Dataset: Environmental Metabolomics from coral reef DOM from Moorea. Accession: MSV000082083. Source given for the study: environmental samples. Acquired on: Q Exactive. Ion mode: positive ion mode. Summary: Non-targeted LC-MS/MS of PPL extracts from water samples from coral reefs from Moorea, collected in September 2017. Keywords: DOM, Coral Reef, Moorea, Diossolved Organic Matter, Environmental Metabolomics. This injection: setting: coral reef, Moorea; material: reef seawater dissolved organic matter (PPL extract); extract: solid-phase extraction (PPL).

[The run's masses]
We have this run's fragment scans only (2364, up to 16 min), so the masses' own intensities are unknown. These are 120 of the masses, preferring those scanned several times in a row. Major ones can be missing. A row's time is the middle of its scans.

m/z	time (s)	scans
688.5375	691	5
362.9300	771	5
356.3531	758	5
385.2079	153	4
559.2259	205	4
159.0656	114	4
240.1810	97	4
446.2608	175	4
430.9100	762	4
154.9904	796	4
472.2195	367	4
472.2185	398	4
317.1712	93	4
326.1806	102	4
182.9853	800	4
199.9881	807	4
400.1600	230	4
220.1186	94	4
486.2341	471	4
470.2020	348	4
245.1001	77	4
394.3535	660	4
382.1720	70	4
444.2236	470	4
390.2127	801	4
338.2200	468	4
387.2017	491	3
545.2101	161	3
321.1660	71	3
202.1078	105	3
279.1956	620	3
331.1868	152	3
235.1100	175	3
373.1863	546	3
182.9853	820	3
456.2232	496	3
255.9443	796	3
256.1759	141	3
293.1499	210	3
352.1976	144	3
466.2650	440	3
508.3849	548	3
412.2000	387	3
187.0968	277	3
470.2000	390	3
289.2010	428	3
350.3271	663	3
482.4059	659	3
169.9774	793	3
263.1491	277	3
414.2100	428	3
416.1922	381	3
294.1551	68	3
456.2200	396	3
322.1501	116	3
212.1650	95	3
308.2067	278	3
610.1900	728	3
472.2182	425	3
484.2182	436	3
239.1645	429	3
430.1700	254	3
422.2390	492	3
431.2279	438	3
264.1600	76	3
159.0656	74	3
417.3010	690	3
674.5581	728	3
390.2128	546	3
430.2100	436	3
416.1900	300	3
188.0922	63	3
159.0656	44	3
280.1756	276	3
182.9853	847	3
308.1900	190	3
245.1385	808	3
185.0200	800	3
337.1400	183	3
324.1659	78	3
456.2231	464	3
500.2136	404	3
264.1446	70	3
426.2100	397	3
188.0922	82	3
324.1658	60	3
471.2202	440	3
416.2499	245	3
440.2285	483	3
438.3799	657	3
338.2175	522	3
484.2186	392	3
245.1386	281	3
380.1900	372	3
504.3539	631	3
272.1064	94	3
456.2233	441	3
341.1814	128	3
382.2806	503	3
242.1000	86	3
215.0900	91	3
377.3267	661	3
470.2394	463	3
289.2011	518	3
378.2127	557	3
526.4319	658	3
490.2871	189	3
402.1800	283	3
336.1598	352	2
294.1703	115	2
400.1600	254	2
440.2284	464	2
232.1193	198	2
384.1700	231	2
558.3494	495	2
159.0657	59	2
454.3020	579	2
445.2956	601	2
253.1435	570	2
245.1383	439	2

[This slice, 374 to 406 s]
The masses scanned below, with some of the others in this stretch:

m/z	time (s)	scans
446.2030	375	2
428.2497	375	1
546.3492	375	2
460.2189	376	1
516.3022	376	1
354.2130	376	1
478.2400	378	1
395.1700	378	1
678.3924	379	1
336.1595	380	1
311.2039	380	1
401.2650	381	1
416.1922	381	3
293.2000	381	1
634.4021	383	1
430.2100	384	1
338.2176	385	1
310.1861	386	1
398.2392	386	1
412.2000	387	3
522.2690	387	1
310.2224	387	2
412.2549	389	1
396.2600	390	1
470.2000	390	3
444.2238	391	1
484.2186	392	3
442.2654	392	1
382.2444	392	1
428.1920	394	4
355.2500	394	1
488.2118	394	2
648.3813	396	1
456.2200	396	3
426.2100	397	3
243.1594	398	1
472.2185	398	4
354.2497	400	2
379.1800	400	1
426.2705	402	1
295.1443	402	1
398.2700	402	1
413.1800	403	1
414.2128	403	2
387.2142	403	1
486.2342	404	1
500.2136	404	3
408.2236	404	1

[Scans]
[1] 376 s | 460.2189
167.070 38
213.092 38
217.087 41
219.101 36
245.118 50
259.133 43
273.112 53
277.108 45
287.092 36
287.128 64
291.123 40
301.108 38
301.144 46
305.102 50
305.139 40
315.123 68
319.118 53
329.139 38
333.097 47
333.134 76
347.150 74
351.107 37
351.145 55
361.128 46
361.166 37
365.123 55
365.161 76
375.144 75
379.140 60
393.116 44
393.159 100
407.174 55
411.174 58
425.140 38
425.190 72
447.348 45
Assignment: Likely formula C21H30O10 ([M+NH4]+, ion C21H34NO10+).

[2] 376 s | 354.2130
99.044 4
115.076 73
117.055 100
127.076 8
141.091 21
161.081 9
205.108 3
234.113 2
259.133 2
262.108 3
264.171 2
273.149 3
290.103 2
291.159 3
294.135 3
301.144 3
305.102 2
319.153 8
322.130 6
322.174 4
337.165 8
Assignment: Likely formula C15H28O8 ([M+NH4]+, ion C15H32NO8+).
Peak formulas, by exact mass: 161.081: C7H13O4+; 141.091: C8H13O2+; 127.076: C7H11O2+; 117.055: C5H9O3+; 115.076: C6H11O2+; 99.044: C5H7O2+

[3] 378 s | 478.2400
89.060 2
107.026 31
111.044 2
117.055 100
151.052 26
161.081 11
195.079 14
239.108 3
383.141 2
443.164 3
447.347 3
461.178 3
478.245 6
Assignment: Tentatively COC(=O)COCCOCCOCCOCCOCCOCCOCCOCCCl (C19H37ClO10, [M+NH4]+). Likely class: Carboxylic acids and derivatives.
Peak formulas, by exact mass: 478.245: C19H41ClNO10+ precursor; 195.079: C8H16ClO3+; 161.081: C7H13O4+; 151.052: C6H12ClO2+; 117.055: C5H9O3+; 107.026: C4H8ClO+
Possible structures for C19H37ClO10 [M+NH4]+ (probability): COC(=O)COCCOCCOCCOCCOCCOCCOCCOCCCl, p=0.63; something else, p=0.37

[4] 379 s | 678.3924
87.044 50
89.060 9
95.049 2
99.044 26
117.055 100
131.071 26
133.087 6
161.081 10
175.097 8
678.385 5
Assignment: Tentatively COC(=O)CCOCCOCCOCCOCCOCCOCCOCCOCCOCCOCCOCCOCC(=O)OC or a related isomer (C29H56O16, [M+NH4]+). Likely class: Carboxylic acids and derivatives.
Peak formulas, by exact mass: 678.385: C29H60NO16+ precursor; 175.097: C8H15O4+; 161.081: C7H13O4+; 133.087: C6H13O3+; 131.071: C6H11O3+; 117.055: C5H9O3+; 99.044: C5H7O2+; 89.060: C4H9O2+; 87.044: C4H7O2+
Possible structures for C29H56O16 [M+NH4]+ (probability): COC(=O)CCOCCOCCOCCOCCOCCOCCOCCOCCOCCOCCOCCOCC(=O)OC, p=0.37; COC(=O)CCOCCOCCOCCOCCOCCOCCOCCOCCOCCOCCOCCOCCC(=O)O, p=0.25; CC(=O)OCCOCCOCCOCCOCCOCCOCCOCCOCCOCCOCCOCCOCCC(=O)O, p=0.07; COC(=O)COCCOCCOCCOCCOCCOCCOCCOCCOCCOCCOCCOCCOC(C)=O, p=0.04; something else, p=0.27

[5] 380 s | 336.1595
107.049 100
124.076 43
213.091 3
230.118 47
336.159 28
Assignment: Tentatively 2-[[bis[(2-hydroxyphenyl)methyl]amino]methyl]phenol, Oc1ccccc1CN(Cc1ccccc1O)Cc1ccccc1O or a related isomer (C21H21NO3, [M+H]+).
Peak formulas, by exact mass: 336.159: C21H22NO3+ precursor; 230.118: C14H16NO2+; 124.076: C7H10NO+; 107.049: C7H7O+
Possible structures for C21H21NO3 [M+H]+ (probability): 2-[[bis[(2-hydroxyphenyl)methyl]amino]methyl]phenol, Oc1ccccc1CN(Cc1ccccc1O)Cc1ccccc1O, p=0.29; something else, p=0.71

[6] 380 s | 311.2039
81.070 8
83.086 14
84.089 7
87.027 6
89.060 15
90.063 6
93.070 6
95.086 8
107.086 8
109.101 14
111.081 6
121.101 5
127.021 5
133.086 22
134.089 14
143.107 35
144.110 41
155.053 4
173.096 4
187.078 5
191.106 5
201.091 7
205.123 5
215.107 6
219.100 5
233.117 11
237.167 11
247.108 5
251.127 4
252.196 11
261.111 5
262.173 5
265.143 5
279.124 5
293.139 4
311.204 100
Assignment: By mass alone: 143.107 C8H15O2+, 121.101 C9H13+, 111.081 C7H11O+, 109.101 C8H13+, 107.086 C8H11+, 95.086 C7H11+, 93.070 C7H9+, 89.060 C4H9O2+, 83.086 C6H11+, 81.070 C6H9+. Often a marker: 89.060 (polyethylene glycol unit); isomers are possible.

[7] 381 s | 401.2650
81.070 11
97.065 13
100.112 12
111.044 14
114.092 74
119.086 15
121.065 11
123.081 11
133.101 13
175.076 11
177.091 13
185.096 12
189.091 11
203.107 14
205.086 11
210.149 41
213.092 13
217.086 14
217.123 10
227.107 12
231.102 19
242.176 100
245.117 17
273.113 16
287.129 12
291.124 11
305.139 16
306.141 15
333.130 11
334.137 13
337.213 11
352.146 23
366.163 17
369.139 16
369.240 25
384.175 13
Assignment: Likely formula C20H36N2O6 ([M+H]+, ion C20H37N2O6+). Likely class: Fatty Acyls. A better scan would help confirm this.
Peak formulas, by exact mass: 369.240: C19H33N2O5+ (loss of CH4O); 337.213: C18H29N2O4+; 242.176: C13H24NO3+; 217.123: C14H17O2+; 217.086: C13H13O3+; 213.092: C14H13O2+; 210.149: C12H20NO2+; 205.086: C12H13O3+; 203.107: C13H15O2+; 189.091: C12H13O2+; 185.096: C13H13O+; 177.091: C11H13O2+; 175.076: C11H11O2+; 133.101: C10H13+; 123.081: C8H11O+; 121.065: C8H9O+; 119.086: C9H11+; 114.092: C6H12NO+; 111.044: C6H7O2+; 100.112: C6H14N+; 97.065: C6H9O+; 81.070: C6H9+
Possible structures for C20H36N2O6 [M+H]+ (probability): COC(=O)CCCCC(=O)NCCCCCCNC(=O)CCCCC(=O)OC, p=0.21; O=C(O)CCCCCC(=O)NCCCCCCNC(=O)CCCCCC(=O)O, p=0.03; something else, p=0.76

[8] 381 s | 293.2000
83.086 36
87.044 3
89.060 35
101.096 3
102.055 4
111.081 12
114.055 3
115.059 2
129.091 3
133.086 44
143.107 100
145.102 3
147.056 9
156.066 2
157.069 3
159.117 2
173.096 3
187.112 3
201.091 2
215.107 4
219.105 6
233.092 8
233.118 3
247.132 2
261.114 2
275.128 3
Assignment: By mass alone: 143.107 C8H15O2+, 89.060 C4H9O2+, 83.086 C6H11+. Often a marker: 89.060 (polyethylene glycol unit); isomers are possible.

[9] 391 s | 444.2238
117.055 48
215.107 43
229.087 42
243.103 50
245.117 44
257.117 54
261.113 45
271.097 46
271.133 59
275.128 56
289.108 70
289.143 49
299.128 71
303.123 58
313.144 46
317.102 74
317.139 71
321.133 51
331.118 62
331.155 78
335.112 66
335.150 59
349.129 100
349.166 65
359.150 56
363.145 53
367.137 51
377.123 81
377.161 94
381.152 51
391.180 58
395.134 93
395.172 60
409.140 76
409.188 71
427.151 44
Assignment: Likely formula C21H30O9 ([M+NH4]+, ion C21H34NO9+).
Peak formulas, by exact mass: 409.188: C21H29O8+ (loss of H2O + NH3); 395.172: C20H27O8+; 377.161: C20H25O7+; 363.145: C19H23O7+; 359.150: C20H23O6+; 349.166: C19H25O6+; 349.129: C18H21O7+; 335.150: C18H23O6+; 331.155: C19H23O5+; 331.118: C18H19O6+; 317.139: C18H21O5+; 313.144: C19H21O4+; 299.128: C18H19O4+; 243.103: C15H15O3+; 229.087: C14H13O3+; 215.107: C14H15O2+; 117.055: C5H9O3+

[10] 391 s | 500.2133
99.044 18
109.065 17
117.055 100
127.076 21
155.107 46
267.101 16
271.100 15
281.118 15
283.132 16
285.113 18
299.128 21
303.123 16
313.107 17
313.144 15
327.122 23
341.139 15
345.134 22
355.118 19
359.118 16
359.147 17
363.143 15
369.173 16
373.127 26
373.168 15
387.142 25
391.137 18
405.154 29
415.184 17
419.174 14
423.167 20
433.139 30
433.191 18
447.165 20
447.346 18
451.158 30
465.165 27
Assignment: Likely formula C23H30O11 ([M+NH4]+, ion C23H34NO11+).

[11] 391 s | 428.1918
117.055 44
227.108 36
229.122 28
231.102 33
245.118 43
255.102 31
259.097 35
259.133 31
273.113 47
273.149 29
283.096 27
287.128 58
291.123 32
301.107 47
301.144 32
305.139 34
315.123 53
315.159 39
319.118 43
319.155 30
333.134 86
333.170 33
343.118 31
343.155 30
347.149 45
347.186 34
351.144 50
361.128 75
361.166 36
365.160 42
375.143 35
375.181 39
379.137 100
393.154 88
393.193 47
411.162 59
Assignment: Likely formula C20H26O9 ([M+NH4]+, ion C20H30NO9+).
Peak formulas, by exact mass: 393.154: C20H25O8+ (loss of H2O + NH3); 375.143: C20H23O7+ (loss of 2 H2O + NH3); 365.160: C19H25O7+ (loss of CH5NO2); 361.128: C19H21O7+; 351.144: C18H23O7+ (loss of C2H7NO2); 347.149: C19H23O6+; 343.118: C19H19O6+; 333.170: C19H25O5+ (loss of CH5NO4); 333.134: C18H21O6+; 319.155: C18H23O5+; 319.118: C17H19O6+; 315.159: C19H23O4+; 315.123: C18H19O5+; 305.139: C17H21O5+; 301.144: C18H21O4+; 301.107: C17H17O5+; 291.123: C16H19O5+; 287.128: C17H19O4+; 283.096: C17H15O4+; 273.149: C17H21O3+; 259.133: C16H19O3+; 245.118: C15H17O3+; 231.102: C14H15O3+; 229.122: C15H17O2+; 227.108: C15H15O2+; 117.055: C5H9O3+

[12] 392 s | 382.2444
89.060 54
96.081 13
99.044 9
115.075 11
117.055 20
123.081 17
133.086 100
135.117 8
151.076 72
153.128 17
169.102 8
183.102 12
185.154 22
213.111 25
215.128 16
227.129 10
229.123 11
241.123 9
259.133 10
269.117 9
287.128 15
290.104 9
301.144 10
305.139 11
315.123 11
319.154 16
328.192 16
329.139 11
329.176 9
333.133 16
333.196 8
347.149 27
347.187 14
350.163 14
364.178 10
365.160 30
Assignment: Best ion formula, uncertain: C17H36NO8+. Another ion of the same compound would help confirm this.
Peak formulas, by exact mass: 185.154: C11H21O2+; 183.102: C10H15O3+; 169.102: C13H13+; 153.128: C10H17O+; 151.076: C9H11O2+; 135.117: C10H15+; 133.086: C6H13O3+; 123.081: C8H11O+; 117.055: C5H9O3+; 115.075: C6H11O2+; 99.044: C5H7O2+; 96.081: C6H10N+; 89.060: C4H9O2+

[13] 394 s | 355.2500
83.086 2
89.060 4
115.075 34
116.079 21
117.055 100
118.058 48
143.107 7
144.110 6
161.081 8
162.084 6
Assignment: By mass alone: 161.081 C7H13O4+, 143.107 C8H15O2+, 117.055 C5H9O3+, 115.075 C6H11O2+.

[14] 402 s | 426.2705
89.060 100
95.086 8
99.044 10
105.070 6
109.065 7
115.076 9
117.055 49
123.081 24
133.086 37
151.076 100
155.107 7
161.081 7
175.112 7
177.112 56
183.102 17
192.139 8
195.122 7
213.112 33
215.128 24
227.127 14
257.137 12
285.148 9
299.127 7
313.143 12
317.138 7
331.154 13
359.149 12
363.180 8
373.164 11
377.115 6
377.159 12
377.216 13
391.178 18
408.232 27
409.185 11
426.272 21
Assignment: Best ion formula, uncertain: C19H40NO9+. Another ion of the same compound would help confirm this.
Peak formulas, by exact mass: 426.272: C19H40NO9+ precursor; 215.128: C11H19O4+; 213.112: C11H17O4+; 195.122: C8H19O5+; 192.139: C12H18NO+; 183.102: C10H15O3+; 177.112: C8H17O4+; 175.112: C12H15O+; 161.081: C7H13O4+; 155.107: C9H15O2+; 151.076: C9H11O2+; 133.086: C6H13O3+; 123.081: C8H11O+; 117.055: C5H9O3+; 115.076: C6H11O2+; 109.065: C7H9O+; 105.070: C8H9+; 99.044: C5H7O2+; 95.086: C7H11+; 89.060: C4H9O2+

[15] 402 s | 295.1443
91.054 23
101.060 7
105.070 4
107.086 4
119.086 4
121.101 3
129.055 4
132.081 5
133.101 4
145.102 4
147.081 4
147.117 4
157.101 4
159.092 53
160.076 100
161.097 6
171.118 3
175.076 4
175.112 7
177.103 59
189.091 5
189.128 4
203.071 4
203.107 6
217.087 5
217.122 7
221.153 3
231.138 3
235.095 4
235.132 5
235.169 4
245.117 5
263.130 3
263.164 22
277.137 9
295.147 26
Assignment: Likely formula C18H18N2O2 ([M+H]+, ion C18H19N2O2+).
Peak formulas, by exact mass: 295.147: C18H19N2O2+ precursor; 217.122: C14H17O2+ (loss of C4H2N2); 203.107: C13H15O2+ (loss of C5H4N2); 189.091: C12H13O2+; 177.103: C10H13N2O+; 175.112: C12H15O+; 175.076: C11H11O2+; 160.076: C10H10NO+; 159.092: C10H11N2+; 157.101: C12H13+; 132.081: C9H10N+; 119.086: C9H11+; 101.060: C5H9O2+; 91.054: C7H7+
Possible structures for C18H18N2O2 [M+H]+ (probability): O=C(Cc1ccccc1)NCCc1c[nH]c2ccc(O)cc12 (in silico), p=0.06; N-[2-(2-oxo-1,3-dihydroindol-3-yl)ethyl]-2-phenylacetamide, O=C(Cc1ccccc1)NCCC1C(=O)Nc2ccccc21, p=0.04; something else, p=0.90

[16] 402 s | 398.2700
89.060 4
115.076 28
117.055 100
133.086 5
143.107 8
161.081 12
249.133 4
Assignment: Formula candidates: C25H36NO3+, score 0.75. The first would be C25H35NO3 as [M+H]+. If C25H36NO3+: assigned ions: 143.107 C8H15O2+, 117.055 C5H9O3+, 115.076 C6H11O2+.

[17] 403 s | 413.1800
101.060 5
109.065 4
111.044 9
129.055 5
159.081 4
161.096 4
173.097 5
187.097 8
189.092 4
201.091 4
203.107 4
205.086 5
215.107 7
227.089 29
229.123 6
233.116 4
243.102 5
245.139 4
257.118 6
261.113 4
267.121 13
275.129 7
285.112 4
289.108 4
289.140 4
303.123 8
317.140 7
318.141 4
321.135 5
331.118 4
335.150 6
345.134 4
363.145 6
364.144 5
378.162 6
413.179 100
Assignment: Best ion formula, uncertain: C20H29O9+. Another ion of the same compound would help confirm this.
Peak formulas, by exact mass: 413.179: C20H29O9+ precursor; 363.145: C19H23O7+; 345.134: C19H21O6+; 335.150: C18H23O6+ (loss of C2H6O3); 331.118: C18H19O6+; 321.135: C17H21O6+ (loss of C3H8O3); 317.140: C18H21O5+; 303.123: C17H19O5+; 285.112: C17H17O4+; 275.129: C16H19O4+; 261.113: C15H17O4+; 245.139: C12H21O5+; 229.123: C15H17O2+; 215.107: C14H15O2+; 205.086: C12H13O3+; 203.107: C13H15O2+; 201.091: C13H13O2+; 189.092: C12H13O2+; 187.097: C9H15O4+; 173.097: C12H13O+; 161.096: C11H13O+; 159.081: C11H11O+; 129.055: C6H9O3+; 111.044: C6H7O2+; 109.065: C7H9O+; 101.060: C5H9O2+

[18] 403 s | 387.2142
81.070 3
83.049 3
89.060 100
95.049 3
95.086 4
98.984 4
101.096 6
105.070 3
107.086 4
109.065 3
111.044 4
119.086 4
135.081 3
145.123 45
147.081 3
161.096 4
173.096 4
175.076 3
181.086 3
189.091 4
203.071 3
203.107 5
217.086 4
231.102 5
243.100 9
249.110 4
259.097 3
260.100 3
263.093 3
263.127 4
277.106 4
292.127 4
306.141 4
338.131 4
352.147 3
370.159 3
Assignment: Tentatively bis[2-(2-butoxyethoxy)ethyl] hydrogen phosphate, CCCCOCCOCCOP(=O)(O)OCCOCCOCCCC (C16H35O8P, [M+H]+). Likely class: Organic phosphoric acids and derivatives. A better scan would help confirm this.
Peak formulas, by exact mass: 277.106: C8H22O8P+; 243.100: C8H20O6P+; 203.107: C13H15O2+; 189.091: C12H13O2+; 173.096: C12H13O+; 145.123: C8H17O2+; 111.044: C6H7O2+; 101.096: C6H13O+; 98.984: H4O4P+; 89.060: C4H9O2+
Possible structures for C16H35O8P [M+H]+ (probability): bis[2-(2-butoxyethoxy)ethyl] hydrogen phosphate, CCCCOCCOCCOP(=O)(O)OCCOCCOCCCC, p=0.62; something else, p=0.38

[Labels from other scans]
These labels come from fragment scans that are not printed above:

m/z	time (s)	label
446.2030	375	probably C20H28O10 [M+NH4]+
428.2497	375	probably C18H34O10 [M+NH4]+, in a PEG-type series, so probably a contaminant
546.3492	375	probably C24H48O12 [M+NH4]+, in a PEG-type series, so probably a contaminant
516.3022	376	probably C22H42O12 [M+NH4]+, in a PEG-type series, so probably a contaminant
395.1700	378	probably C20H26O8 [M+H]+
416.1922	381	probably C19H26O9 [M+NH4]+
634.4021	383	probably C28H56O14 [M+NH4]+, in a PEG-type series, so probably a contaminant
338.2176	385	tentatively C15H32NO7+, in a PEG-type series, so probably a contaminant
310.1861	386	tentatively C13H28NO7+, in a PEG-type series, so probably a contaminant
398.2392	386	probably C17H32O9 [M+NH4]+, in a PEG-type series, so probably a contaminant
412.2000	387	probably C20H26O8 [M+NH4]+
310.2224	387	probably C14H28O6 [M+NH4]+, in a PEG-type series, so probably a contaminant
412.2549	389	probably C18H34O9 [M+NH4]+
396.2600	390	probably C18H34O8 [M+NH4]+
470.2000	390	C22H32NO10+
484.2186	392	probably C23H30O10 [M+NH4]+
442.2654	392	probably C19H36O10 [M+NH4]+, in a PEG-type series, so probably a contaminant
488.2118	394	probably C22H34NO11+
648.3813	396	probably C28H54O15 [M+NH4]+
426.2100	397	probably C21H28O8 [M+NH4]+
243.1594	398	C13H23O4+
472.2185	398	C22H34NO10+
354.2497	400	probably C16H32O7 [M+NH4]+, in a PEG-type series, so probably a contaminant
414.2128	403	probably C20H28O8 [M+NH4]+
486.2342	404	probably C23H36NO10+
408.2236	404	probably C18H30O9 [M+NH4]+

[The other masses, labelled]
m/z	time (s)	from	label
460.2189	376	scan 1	probably C21H30O10 [M+NH4]+
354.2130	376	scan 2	probably C15H28O8 [M+NH4]+, in a PEG-type series, so probably a contaminant
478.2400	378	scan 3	tentatively COC(=O)COCCOCCOCCOCCOCCOCCOCCOCCCl, C19H37ClO10 [M+NH4]+, usually a lab contaminant
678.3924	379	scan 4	tentatively COC(=O)CCOCCOCCOCCOCCOCCOCCOCCOCCOCCOCCOCCOCC(=O)OC or an isomer, C29H56O16 [M+NH4]+, usually a lab contaminant
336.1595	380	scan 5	tentatively 2-[[bis[(2-hydroxyphenyl)methyl]amino]methyl]phenol or an isomer, C21H21NO3 [M+H]+
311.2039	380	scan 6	unknown
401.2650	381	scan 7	probably C20H36N2O6 [M+H]+
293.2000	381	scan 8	unknown
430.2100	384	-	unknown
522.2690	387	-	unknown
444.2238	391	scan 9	probably C21H30O9 [M+NH4]+
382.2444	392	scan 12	tentatively C17H36NO8+, in a PEG-type series, so probably a contaminant
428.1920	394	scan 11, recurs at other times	probably C20H26O9 [M+NH4]+ (perhaps background, or a peak's tail)
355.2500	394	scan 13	unknown
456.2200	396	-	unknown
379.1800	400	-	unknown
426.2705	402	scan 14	tentatively C19H40NO9+, in a PEG-type series, so probably a contaminant
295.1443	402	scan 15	probably C18H18N2O2 [M+H]+
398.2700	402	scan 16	unknown
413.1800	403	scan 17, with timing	tentatively C20H29O9+, though it may just be [M+Na]+ of the molecule that gives 408.2236 (C18H30O9)
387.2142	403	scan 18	tentatively bis[2-(2-butoxyethoxy)ethyl] hydrogen phosphate, C16H35O8P [M+H]+, usually a lab contaminant
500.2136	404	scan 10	probably C23H30O11 [M+NH4]+